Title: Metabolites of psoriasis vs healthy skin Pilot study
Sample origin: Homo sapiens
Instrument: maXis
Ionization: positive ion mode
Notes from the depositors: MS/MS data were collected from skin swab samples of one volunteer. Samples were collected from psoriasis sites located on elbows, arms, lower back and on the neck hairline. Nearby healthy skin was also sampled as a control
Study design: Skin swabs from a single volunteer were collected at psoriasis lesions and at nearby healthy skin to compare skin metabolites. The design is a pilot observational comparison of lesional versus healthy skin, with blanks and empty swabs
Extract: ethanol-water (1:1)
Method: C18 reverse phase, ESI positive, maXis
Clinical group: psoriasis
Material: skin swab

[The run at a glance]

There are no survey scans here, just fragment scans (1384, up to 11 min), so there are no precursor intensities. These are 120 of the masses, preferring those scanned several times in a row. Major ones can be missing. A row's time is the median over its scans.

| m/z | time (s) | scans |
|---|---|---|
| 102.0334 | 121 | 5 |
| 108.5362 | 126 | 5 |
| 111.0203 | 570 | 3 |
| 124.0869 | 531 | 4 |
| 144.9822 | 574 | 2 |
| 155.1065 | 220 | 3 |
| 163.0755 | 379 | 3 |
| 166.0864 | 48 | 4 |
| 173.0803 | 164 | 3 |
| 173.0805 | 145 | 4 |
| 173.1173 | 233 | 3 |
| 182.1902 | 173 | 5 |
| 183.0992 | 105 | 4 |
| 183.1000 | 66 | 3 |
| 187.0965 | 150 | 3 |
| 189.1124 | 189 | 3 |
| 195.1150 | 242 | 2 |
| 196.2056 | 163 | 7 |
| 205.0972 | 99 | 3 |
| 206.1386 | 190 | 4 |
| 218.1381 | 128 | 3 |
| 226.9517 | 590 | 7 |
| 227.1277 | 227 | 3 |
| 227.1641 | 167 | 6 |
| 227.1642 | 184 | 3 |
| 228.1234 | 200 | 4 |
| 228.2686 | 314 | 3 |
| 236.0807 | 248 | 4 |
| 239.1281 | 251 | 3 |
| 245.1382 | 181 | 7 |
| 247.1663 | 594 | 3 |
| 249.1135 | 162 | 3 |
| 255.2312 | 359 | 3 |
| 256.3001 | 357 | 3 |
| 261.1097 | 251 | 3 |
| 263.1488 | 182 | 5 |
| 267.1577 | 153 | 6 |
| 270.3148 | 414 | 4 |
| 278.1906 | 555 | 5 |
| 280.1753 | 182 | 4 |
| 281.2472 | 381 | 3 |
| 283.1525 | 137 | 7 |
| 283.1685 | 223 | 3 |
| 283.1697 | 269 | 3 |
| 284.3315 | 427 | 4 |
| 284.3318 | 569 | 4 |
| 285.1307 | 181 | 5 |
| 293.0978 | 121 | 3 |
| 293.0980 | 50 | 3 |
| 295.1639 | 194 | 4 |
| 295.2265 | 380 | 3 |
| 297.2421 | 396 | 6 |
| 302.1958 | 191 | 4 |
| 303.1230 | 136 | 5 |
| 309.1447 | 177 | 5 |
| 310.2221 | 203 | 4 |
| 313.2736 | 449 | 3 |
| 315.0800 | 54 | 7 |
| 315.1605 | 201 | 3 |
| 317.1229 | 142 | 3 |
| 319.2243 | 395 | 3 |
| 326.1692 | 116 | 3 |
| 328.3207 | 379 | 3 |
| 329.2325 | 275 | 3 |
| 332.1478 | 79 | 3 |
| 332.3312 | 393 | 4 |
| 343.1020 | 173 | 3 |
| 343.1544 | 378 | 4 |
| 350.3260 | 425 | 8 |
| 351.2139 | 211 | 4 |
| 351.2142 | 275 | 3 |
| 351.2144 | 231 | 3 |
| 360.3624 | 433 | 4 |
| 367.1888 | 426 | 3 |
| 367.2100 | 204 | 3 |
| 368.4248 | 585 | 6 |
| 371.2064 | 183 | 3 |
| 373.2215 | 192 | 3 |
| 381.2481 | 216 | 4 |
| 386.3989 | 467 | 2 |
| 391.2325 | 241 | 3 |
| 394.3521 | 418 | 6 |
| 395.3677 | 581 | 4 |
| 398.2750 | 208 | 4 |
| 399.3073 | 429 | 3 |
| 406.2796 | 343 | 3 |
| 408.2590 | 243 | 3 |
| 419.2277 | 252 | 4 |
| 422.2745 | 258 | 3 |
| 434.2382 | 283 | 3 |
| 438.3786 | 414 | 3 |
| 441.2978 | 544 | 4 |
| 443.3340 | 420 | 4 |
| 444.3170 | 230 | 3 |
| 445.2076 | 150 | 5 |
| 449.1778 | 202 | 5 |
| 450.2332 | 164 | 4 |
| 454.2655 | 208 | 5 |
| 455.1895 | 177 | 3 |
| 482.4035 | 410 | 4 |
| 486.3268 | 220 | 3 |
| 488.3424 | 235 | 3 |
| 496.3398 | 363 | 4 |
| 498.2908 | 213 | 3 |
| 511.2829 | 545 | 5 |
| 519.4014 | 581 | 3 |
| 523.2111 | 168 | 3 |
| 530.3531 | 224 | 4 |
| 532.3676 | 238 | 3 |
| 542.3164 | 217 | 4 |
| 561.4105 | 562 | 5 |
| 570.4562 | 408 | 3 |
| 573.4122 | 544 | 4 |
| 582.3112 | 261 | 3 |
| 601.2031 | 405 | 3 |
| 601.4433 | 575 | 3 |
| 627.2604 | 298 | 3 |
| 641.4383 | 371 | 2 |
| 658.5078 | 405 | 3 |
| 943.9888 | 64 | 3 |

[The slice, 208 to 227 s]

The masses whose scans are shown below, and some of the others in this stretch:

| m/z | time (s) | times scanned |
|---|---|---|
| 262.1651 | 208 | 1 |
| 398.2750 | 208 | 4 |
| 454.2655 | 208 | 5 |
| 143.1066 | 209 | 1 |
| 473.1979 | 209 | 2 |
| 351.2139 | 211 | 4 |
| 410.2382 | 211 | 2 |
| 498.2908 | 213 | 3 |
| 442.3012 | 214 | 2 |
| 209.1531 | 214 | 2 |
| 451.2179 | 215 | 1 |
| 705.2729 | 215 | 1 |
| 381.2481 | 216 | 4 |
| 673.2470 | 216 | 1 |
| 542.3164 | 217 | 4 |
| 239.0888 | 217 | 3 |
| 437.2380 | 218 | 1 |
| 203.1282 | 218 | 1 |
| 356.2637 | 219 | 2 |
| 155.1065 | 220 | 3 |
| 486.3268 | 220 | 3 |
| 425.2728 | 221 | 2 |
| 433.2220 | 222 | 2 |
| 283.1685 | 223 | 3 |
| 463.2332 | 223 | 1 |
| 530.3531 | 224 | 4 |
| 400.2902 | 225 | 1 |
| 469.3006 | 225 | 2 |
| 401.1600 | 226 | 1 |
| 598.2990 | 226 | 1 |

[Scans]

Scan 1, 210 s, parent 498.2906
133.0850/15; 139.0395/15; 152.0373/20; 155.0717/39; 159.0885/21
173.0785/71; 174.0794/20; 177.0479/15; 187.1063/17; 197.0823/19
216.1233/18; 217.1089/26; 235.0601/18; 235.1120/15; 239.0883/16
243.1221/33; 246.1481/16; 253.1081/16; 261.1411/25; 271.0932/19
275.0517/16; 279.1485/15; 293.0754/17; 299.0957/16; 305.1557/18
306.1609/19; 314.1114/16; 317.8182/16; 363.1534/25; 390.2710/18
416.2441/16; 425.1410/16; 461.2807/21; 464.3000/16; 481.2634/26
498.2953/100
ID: Precursor loses NH3 to 481.2634. By mass alone: 139.0395 C7H7O3+.

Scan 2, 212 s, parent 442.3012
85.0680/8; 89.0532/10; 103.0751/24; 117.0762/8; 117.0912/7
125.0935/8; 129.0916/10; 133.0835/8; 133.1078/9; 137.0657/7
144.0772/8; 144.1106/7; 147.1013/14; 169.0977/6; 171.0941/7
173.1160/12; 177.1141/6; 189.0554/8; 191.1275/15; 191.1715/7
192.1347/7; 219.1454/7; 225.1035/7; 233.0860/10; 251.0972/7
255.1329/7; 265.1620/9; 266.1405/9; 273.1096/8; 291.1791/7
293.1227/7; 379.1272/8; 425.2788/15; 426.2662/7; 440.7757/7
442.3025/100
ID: By mass alone: 147.1013 C7H15O3+, 129.0916 C7H13O2+, 117.0912 C6H13O2+, 103.0751 C5H11O2+.

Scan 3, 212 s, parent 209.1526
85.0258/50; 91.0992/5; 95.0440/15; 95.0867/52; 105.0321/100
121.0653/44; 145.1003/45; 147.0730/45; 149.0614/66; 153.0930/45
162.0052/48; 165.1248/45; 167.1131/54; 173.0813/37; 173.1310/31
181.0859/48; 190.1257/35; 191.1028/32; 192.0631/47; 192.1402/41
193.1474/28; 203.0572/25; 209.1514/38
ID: Precursor loses 2 H2O to 173.1310. By mass alone: 121.0653 C8H9O+.

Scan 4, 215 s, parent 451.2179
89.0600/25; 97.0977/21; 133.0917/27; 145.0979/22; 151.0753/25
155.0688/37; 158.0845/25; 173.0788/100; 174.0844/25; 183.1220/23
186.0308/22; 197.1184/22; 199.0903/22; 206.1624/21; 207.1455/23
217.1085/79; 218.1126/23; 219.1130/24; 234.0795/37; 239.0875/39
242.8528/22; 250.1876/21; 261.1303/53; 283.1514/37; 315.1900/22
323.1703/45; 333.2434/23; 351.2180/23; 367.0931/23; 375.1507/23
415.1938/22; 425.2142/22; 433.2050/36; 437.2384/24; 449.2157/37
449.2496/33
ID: Ion formula C20H35O11+; adduct and structure open. This scan alone may not settle the call. Some main peaks are unassigned, so the spectrum may be mixed.

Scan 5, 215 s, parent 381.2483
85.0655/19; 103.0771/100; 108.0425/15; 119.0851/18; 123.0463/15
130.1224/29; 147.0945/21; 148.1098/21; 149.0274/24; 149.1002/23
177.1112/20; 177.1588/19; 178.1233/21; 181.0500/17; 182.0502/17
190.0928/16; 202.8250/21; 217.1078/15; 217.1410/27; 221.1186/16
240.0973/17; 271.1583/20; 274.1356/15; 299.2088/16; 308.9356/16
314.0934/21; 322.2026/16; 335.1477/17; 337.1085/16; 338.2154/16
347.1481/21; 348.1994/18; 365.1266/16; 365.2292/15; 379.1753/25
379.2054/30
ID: By mass alone: 130.1224 C7H16NO+, 119.0851 C9H11+, 85.0655 C5H9O+.

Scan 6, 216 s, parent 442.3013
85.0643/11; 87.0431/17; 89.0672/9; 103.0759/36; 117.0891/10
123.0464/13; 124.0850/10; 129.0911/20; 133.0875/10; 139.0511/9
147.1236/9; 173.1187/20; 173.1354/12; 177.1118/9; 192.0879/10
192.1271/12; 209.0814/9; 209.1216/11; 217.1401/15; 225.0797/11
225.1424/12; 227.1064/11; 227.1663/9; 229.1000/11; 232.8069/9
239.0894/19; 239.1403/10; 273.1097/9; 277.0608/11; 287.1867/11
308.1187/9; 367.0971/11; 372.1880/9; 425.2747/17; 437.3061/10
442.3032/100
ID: Precursor loses NH3 to 425.2747. By mass alone: 147.1236 C5H15N4O+, 129.0911 C7H13O2+, 103.0759 C5H11O2+.

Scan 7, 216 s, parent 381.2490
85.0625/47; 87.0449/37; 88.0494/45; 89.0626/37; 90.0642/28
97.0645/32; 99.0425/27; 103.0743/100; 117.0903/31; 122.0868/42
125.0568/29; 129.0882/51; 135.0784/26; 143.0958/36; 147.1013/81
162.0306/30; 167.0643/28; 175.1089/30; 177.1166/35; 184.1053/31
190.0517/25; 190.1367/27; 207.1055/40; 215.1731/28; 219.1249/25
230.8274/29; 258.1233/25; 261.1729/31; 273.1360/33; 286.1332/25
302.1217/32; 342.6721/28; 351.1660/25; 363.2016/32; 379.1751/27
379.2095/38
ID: Tentative composition C18H37O8+. Some main peaks are unassigned, so the spectrum may be mixed.

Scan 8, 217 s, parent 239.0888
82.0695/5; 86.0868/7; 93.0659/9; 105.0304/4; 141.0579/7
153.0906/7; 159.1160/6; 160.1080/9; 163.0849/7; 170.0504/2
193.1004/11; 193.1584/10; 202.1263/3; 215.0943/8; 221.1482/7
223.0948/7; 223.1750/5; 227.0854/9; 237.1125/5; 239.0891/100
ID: Tentative composition C10H16NaO5+. Another ion of the same compound would help confirm this.

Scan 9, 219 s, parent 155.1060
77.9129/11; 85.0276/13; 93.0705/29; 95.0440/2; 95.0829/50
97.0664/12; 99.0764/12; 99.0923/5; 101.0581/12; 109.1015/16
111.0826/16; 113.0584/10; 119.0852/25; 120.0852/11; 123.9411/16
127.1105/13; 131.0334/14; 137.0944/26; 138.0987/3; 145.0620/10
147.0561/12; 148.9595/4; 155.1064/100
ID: Precursor loses H2O to 137.0944, CO to 127.1105, 2 H2O to 119.0852, C3H6 to 113.0584. By mass alone: 109.1015 C8H13+, 99.0923 C5H11N2+, 93.0705 C7H9+.

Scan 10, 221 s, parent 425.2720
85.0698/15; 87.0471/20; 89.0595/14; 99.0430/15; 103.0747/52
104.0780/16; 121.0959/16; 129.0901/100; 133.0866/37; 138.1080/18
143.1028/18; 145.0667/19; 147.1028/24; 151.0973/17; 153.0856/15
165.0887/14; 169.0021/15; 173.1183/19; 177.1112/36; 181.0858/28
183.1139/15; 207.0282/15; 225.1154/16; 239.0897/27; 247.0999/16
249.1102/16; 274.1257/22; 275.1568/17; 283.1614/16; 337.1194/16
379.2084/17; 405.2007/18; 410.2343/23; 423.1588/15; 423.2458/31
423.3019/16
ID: By mass alone: 133.0866 C6H13O3+, 89.0595 C4H9O2+.

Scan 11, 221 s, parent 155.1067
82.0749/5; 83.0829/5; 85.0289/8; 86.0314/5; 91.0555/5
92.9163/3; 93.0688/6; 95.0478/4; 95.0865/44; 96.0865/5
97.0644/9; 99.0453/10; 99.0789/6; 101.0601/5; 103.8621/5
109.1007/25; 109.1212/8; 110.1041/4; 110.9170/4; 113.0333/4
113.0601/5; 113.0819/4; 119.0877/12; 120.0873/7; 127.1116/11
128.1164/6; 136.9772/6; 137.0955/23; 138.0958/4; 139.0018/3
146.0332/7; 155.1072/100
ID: Ion formula C9H15O2+; adduct and structure open. This scan alone may not settle the call.

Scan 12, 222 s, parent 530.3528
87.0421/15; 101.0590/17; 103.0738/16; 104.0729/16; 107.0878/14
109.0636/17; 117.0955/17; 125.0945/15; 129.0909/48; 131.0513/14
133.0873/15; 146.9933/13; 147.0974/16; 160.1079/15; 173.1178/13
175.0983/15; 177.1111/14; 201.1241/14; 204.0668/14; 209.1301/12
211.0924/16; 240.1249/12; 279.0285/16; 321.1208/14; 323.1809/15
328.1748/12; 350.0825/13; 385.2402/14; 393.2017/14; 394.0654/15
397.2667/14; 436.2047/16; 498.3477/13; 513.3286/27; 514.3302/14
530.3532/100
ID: By mass alone: 173.1178 C9H17O3+, 160.1079 C6H14N3O2+, 129.0909 C7H13O2+.

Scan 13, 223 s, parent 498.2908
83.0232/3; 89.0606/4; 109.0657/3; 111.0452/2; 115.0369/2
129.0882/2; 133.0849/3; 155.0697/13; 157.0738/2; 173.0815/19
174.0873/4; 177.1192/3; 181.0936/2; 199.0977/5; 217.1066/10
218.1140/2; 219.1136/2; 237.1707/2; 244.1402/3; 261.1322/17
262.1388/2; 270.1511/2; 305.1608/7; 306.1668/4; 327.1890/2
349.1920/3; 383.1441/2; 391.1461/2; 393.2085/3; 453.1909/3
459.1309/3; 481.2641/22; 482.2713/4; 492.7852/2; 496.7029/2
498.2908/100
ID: C22H44NO11+; most likely C22H40O11 as [M+NH4]+. No structure assigned.
Possible structures (probability): O=C1CCCCC(=O)OCCOCCOCCOCCOCCOCCOCCOCCO1 as [M+NH4]+ (in silico): 13% | NCCOCCOCCOCCOCCOCCOCCOCCOC(=O)CCCCC(=O)O as [M+H]+: 3% | something else: 84%
Assigned peaks: 89.0606 C4H9O2+ | 109.0657 C7H9O+ | 155.0697 C8H11O3+ | 173.0815 C8H13O4+ | 217.1066 C10H17O5+ | 261.1322 C12H21O6+ | 305.1608 C14H25O7+ (loss of C8H19NO4) | 481.2641 C22H41O11+ (loss of NH3) | 498.2908 C22H44NO11+ precursor

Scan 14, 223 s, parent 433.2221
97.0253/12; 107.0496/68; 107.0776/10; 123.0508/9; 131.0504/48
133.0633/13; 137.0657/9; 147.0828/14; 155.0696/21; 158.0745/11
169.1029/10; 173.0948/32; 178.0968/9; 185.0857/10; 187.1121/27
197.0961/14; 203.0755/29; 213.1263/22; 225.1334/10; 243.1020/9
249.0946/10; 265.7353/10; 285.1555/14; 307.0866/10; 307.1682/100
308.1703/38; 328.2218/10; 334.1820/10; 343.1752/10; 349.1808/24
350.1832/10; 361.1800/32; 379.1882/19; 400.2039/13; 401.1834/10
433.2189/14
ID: Tentative composition C24H33O7+.

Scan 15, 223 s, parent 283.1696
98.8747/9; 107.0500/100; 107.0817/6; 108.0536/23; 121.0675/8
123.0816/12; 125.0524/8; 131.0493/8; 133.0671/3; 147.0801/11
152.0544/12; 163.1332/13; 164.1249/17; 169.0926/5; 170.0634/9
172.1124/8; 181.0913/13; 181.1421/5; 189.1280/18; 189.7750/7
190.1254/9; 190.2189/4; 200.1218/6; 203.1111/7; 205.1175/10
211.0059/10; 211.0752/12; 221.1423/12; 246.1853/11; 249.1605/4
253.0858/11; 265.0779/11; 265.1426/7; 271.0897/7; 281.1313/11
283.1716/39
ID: Ion formula C19H23O2+; adduct and structure open.

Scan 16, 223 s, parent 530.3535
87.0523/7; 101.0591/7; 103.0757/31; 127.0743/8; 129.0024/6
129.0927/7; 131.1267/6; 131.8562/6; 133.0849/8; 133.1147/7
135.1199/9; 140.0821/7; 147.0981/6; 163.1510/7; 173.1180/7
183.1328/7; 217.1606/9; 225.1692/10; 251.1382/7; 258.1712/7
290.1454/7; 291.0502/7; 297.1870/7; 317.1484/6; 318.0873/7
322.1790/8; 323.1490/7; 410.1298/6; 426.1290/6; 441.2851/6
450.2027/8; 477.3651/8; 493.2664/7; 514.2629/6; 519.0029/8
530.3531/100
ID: Tentative composition C24H52NO11+. This spectrum alone may not be enough to confirm it.

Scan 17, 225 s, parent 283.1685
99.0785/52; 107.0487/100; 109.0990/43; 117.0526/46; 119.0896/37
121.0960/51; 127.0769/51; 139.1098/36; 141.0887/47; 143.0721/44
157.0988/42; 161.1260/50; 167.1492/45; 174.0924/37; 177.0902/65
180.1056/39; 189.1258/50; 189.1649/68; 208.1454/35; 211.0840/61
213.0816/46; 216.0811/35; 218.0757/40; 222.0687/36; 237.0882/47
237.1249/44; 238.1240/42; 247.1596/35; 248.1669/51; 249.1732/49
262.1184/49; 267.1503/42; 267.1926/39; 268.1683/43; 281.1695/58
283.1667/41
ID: Ion formula C19H23O2+; adduct and structure open. This scan alone may not settle the call. Some main peaks are unassigned, so the spectrum may be mixed.

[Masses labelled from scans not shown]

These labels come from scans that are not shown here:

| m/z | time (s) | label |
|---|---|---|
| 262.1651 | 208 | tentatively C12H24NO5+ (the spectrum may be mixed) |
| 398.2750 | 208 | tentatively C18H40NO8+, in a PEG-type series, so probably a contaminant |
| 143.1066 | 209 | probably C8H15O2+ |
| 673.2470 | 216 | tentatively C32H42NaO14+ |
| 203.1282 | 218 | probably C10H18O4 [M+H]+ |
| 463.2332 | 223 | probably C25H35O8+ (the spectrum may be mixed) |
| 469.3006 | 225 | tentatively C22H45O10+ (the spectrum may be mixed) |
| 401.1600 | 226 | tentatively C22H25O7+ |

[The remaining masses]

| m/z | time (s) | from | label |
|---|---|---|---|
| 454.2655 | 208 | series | probably an ethoxylated polymer, in a series with steps of C2H4O |
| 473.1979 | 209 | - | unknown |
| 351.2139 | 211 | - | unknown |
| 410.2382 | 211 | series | probably an ethoxylated polymer, in a series with steps of C2H4O |
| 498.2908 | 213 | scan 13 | probably C22H40O11 [M+NH4]+, in a PEG-type series, so probably a contaminant |
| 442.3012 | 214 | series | probably an ethoxylated polymer, in a series with steps of C2H4O |
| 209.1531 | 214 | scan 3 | unknown |
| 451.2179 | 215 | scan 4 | probably C20H35O11+ (the spectrum may be mixed) |
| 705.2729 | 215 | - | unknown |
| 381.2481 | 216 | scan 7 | tentatively C18H37O8+ (the spectrum may be mixed) |
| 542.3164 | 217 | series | probably an ethoxylated polymer, in a series with steps of C2H4O |
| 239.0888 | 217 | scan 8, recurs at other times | tentatively C10H16NaO5+ (perhaps background, or a peak's tail) |
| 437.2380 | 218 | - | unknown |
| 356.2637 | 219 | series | probably an ethoxylated polymer, in a series with steps of C2H4O |
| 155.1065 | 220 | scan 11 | probably C9H15O2+ |
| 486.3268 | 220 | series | probably an ethoxylated polymer, in a series with steps of C2H4O |
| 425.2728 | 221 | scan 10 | unknown |
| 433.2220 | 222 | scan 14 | tentatively C24H33O7+ |
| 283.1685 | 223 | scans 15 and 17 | probably C19H23O2+ |
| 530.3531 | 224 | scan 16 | tentatively C24H52NO11+, in a PEG-type series, so probably a contaminant |
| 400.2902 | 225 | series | probably an ethoxylated polymer, in a series with steps of C2H4O |
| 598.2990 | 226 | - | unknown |